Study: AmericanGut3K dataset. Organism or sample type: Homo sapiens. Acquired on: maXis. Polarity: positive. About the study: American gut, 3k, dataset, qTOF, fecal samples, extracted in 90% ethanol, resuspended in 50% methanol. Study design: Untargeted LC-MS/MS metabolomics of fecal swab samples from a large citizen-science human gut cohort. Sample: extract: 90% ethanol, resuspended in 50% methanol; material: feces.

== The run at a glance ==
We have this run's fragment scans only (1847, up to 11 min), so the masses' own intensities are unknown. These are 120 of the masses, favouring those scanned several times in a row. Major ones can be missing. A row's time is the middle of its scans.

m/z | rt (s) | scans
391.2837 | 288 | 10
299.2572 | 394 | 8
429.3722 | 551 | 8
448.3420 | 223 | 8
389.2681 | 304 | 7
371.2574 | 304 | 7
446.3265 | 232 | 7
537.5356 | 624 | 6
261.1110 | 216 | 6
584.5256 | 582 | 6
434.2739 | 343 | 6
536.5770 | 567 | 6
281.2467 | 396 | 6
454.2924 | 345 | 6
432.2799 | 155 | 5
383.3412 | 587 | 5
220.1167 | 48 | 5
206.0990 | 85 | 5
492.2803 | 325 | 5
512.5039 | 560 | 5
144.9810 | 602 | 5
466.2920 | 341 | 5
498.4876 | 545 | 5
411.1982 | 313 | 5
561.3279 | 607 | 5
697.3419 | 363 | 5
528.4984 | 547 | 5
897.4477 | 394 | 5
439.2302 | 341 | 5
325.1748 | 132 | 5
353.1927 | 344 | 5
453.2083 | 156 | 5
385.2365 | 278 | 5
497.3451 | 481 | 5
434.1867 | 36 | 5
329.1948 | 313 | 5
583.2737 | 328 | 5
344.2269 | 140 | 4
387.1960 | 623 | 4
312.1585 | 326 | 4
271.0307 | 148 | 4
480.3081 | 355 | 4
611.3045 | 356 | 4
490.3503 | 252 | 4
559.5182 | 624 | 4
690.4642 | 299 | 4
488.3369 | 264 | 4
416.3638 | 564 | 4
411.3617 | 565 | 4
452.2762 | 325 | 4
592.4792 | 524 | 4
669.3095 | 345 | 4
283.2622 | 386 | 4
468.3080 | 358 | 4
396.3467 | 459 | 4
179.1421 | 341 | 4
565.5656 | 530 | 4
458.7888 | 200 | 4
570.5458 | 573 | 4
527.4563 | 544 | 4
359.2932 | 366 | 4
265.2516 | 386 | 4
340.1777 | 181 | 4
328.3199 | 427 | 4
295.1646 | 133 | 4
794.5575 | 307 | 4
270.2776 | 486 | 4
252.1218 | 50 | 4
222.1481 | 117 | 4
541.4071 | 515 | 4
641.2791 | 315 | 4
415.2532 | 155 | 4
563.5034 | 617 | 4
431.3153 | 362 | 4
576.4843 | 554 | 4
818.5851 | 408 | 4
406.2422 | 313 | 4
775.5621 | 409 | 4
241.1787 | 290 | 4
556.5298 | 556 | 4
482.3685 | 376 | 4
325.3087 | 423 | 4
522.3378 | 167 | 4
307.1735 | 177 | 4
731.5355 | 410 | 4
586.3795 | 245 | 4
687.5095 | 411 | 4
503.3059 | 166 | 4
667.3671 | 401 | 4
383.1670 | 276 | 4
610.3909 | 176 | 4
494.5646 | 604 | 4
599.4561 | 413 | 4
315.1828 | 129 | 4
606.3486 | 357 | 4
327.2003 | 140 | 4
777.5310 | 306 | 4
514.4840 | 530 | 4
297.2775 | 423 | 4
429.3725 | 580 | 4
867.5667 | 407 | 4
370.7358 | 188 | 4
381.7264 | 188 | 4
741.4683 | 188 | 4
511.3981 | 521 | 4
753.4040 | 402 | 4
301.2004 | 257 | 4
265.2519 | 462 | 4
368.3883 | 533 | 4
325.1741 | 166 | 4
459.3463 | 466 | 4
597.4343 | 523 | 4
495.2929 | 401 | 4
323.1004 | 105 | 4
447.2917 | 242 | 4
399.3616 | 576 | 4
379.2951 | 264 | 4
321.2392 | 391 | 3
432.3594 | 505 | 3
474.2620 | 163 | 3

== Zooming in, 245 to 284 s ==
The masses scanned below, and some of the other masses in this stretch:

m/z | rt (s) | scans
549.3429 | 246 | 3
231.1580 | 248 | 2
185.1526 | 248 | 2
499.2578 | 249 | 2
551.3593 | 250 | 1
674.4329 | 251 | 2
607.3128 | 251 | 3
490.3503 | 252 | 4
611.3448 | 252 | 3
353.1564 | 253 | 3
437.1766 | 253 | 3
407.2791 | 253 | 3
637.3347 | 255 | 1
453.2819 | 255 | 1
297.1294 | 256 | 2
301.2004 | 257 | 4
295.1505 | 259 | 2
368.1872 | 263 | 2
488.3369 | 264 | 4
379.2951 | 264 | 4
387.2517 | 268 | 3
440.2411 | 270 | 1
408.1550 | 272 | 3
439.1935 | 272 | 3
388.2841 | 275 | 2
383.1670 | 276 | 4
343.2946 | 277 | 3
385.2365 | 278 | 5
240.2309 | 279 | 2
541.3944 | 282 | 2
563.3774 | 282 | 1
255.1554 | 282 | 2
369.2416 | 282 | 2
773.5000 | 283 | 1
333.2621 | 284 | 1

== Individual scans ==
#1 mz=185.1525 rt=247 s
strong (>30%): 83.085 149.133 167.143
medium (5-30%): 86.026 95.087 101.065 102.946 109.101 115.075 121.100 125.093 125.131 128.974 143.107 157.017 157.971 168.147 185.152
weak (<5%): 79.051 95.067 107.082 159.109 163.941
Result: [M+H]+ of C11H20O2; best candidate, uncertain: delta-Undecalactone, CCCCCCC1CCCC(=O)O1. This scan alone may not settle the call.
Annotated peaks: 185.152 = C11H21O2+ precursor | 167.143 = C11H19O+ | 143.107 = C8H15O2+ | 125.131 = C9H17+ | 121.100 = C9H13+ | 115.075 = C6H11O2+ | 109.101 = C8H13+ | 83.085 = C6H11+
Chance of each structure for C11H20O2 [M+H]+: 54% delta-Undecalactone, CCCCCCC1CCCC(=O)O1 | 14% CCCCCCC1(C)CCC(=O)O1 | 5% 5-Hexyl-4-methyldihydrofuran-2(3H)-one, CCCCCCC1OC(=O)CC1C | 27% none of these

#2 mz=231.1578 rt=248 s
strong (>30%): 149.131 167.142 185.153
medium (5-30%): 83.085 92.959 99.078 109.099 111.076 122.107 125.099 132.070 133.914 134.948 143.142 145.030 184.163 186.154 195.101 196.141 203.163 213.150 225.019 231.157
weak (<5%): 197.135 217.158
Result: Likely formula C12H22O4 ([M+H]+, ion C12H23O4+).
Annotated peaks: 231.157 = C12H23O4+ precursor | 203.163 = C11H23O3+ | 185.153 = C11H21O2+ | 167.142 = C11H19O+ | 149.131 = C11H17+ | 143.142 = C9H19O+ | 109.099 = C8H13+ | 83.085 = C6H11+

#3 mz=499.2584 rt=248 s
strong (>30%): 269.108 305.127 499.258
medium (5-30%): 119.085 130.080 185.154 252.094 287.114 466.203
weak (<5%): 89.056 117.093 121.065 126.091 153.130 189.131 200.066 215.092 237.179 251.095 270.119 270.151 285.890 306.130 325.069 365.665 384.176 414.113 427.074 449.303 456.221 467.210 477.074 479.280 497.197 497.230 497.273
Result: Low-mass fragments fit 121.065 C8H9O+, 119.085 C9H11+.

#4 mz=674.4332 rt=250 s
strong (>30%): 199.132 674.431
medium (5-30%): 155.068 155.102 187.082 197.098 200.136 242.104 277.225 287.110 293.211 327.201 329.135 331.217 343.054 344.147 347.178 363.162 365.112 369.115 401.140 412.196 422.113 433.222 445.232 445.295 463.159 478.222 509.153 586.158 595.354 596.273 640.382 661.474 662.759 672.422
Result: Best ion formula, uncertain: C31H64NO14+. This scan alone may not settle the call.
Annotated peaks: 674.431 = C31H64NO14+ precursor | 640.382 = C30H58NO13+ | 433.222 = C17H37O12+ | 369.115 = C17H21O9+ | 363.162 = C16H27O9+ | 347.178 = C27H23+ | 344.147 = C19H22NO5+ | 329.135 = C19H21O5+ | 327.201 = C14H31O8+ | 287.110 = C13H19O7+ | 199.132 = C11H19O3+ | 155.068 = C8H11O3+

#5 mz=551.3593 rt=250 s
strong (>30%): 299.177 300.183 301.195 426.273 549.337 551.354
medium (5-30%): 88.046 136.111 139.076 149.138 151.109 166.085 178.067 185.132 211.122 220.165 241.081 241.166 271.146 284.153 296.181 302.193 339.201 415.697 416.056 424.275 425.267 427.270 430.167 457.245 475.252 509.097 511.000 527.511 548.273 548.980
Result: Low-mass fragments fit 149.138 C5H17N4O+, 139.076 C8H11O2+, 136.111 C9H14N+.

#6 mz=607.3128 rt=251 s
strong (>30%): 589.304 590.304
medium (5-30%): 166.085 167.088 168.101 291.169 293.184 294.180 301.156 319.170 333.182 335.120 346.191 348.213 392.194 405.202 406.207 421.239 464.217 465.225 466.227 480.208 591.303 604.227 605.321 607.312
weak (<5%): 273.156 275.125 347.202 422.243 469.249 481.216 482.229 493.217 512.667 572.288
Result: Likely formula C33H42N4O7 ([M+H]+, ion C33H43N4O7+).
Annotated peaks: 607.312 = C33H43N4O7+ precursor | 482.229 = C31H32NO4+ | 481.216 = C28H33O7+ | 480.208 = C26H30N3O6+ | 465.225 = C28H33O6+ | 421.239 = C21H33N4O5+ | 406.207 = C24H28N3O3+ | 392.194 = C23H26N3O3+ | 347.202 = C17H31O7+ | 346.191 = C22H24N3O+ | 335.120 = C16H19N2O6+ | 333.182 = C23H25O2+ | 301.156 = C22H21O+ | 293.184 = C16H25N2O3+ | 291.169 = C16H23N2O3+ | 273.156 = C16H21N2O2+ | 168.101 = C9H14NO2+ | 166.085 = C9H12NO2+

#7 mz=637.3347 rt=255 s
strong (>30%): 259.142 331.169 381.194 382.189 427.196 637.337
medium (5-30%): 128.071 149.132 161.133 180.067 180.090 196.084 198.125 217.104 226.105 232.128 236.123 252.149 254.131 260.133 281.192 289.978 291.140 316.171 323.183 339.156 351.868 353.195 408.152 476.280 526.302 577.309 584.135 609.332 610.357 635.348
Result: Mass differences fit C2H4O2 to 577.309. Low-mass fragments fit 149.132 C11H17+.

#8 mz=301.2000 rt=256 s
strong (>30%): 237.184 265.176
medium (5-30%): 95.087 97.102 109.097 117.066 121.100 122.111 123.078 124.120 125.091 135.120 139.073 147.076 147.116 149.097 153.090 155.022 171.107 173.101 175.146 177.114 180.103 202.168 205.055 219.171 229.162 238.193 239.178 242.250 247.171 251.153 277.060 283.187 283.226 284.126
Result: The ion is C16H29O5+.
Annotated peaks: 283.187 = C16H27O4+ | 265.176 = C16H25O3+ | 237.184 = C15H25O2+ | 219.171 = C15H23O+ | 175.146 = C13H19+ | 153.090 = C9H13O2+ | 147.116 = C11H15+ | 139.073 = C8H11O2+ | 121.100 = C9H13+

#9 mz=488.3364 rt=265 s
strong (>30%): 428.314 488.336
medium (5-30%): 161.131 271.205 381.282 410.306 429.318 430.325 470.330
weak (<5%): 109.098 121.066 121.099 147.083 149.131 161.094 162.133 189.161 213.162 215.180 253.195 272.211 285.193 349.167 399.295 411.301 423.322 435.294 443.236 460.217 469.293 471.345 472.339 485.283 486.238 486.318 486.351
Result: Likely formula C29H45NO5 ([M+H]+, ion C29H46NO5+). Likely class: Steroids and steroid derivatives.
Annotated peaks: 488.336 = C29H46NO5+ precursor | 428.314 = C27H42NO3+ | 271.205 = C19H27O+ | 253.195 = C19H25+ | 213.162 = C16H21+ | 161.131 = C12H17+ | 161.094 = C11H13O+ | 149.131 = C11H17+ | 121.099 = C9H13+

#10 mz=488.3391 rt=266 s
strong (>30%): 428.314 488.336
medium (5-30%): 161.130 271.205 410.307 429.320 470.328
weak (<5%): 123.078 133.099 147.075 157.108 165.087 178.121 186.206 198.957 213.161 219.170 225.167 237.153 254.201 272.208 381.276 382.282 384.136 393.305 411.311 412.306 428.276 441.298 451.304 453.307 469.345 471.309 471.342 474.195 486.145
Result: Likely formula C29H45NO5 ([M+H]+, ion C29H46NO5+).
Annotated peaks: 488.336 = C29H46NO5+ precursor | 471.309 = C29H43O5+ | 441.298 = C28H41O4+ | 428.314 = C27H42NO3+ | 428.276 = C26H38NO4+ | 381.276 = C26H37O2+ | 271.205 = C19H27O+ | 213.161 = C16H21+ | 178.121 = C11H16NO+

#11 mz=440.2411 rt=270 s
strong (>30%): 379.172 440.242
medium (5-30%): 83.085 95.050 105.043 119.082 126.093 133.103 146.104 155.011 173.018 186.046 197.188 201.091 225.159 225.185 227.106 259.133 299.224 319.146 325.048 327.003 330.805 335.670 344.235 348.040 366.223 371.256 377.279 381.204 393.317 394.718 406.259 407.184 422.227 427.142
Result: Formula candidates: C18H38N3O7S+ 0.19. Mass differences fit H2O to 422.227. Low-mass fragments fit 83.085 C6H11+.

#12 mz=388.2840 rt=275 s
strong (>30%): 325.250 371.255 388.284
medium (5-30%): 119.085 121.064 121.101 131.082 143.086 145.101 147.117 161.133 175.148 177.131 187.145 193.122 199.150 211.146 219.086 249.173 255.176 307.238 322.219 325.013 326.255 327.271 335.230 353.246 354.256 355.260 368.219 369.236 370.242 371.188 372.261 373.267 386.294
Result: The ion is C24H38NO3+.
Annotated peaks: 388.284 = C24H38NO3+ precursor | 371.255 = C24H35O3+ | 353.246 = C24H33O2+ | 325.250 = C23H33O+ | 307.238 = C23H31+ | 211.146 = C16H19+ | 193.122 = C12H17O2+ | 175.148 = C13H19+ | 145.101 = C11H13+ | 143.086 = C11H11+ | 121.101 = C9H13+ | 121.064 = C8H9O+ | 119.085 = C9H11+

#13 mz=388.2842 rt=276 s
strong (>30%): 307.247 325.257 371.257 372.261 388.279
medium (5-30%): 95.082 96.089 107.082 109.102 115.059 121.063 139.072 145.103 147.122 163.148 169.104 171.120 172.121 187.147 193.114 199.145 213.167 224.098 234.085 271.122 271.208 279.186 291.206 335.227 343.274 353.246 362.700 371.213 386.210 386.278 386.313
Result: The ion is C24H38NO3+.
Annotated peaks: 388.279 = C24H38NO3+ precursor | 371.257 = C24H35O3+ | 353.246 = C24H33O2+ | 291.206 = C22H27+ | 199.145 = C15H19+ | 187.147 = C14H19+ | 163.148 = C12H19+ | 121.063 = C8H9O+

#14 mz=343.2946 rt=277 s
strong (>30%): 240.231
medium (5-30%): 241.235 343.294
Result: The ion is C19H39N2O3+.
Annotated peaks: 343.294 = C19H39N2O3+ precursor | 240.231 = C15H30NO+

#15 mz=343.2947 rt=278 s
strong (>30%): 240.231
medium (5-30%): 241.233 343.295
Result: The ion is C19H39N2O3+.
Annotated peaks: 343.295 = C19H39N2O3+ precursor | 240.231 = C15H30NO+

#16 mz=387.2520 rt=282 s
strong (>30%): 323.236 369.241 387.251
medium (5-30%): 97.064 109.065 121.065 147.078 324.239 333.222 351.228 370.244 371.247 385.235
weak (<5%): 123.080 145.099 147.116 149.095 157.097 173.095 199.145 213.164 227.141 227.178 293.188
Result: The ion is C24H35O4+. Likely class: Steroids and steroid derivatives.
Annotated peaks: 387.251 = C24H35O4+ precursor | 369.241 = C24H33O3+ | 351.228 = C24H31O2+ | 323.236 = C23H31O+ | 293.188 = C21H25O+ | 227.178 = C17H23+ | 147.078 = C10H11O+ | 97.064 = C6H9O+

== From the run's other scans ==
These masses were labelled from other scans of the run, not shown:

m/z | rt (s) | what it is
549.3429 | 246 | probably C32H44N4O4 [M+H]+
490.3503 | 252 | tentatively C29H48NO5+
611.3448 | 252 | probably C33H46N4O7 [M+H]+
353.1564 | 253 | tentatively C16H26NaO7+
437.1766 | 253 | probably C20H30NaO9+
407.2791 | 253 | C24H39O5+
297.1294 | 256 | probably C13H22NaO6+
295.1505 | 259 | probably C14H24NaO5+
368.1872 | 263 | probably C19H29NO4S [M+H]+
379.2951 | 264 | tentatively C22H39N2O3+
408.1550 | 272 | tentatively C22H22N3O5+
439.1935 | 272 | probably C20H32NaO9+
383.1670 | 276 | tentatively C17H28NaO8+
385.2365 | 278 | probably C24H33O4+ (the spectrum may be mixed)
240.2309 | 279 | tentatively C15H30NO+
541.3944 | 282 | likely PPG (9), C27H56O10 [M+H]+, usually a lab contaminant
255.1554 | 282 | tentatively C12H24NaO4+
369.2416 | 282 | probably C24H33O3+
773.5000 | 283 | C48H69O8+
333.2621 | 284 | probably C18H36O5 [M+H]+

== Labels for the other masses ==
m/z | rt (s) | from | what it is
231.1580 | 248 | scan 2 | probably C12H22O4 [M+H]+
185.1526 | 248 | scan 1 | tentatively delta-Undecalactone, C11H20O2 [M+H]+
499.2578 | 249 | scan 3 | unassigned
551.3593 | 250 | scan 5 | unassigned
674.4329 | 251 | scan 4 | tentatively C31H64NO14+
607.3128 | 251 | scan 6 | probably C33H42N4O7 [M+H]+
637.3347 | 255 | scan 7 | unassigned
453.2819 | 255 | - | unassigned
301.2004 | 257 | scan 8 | C16H29O5+
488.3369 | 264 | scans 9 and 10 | probably C29H45NO5 [M+H]+
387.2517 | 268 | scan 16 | C24H35O4+
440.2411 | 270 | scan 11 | unassigned
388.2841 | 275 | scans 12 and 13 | C24H38NO3+
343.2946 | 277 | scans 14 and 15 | C19H39N2O3+
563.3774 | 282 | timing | probably [M+Na]+ of the molecule that gives 541.3944 (likely PPG (9)), usually a lab contaminant

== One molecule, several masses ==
- At 282 s, 2 masses probably come from one molecule, likely PPG (9) (C27H56O10), usually a lab contaminant: 541.3944 [M+H]+ and 563.3774 [M+Na]+.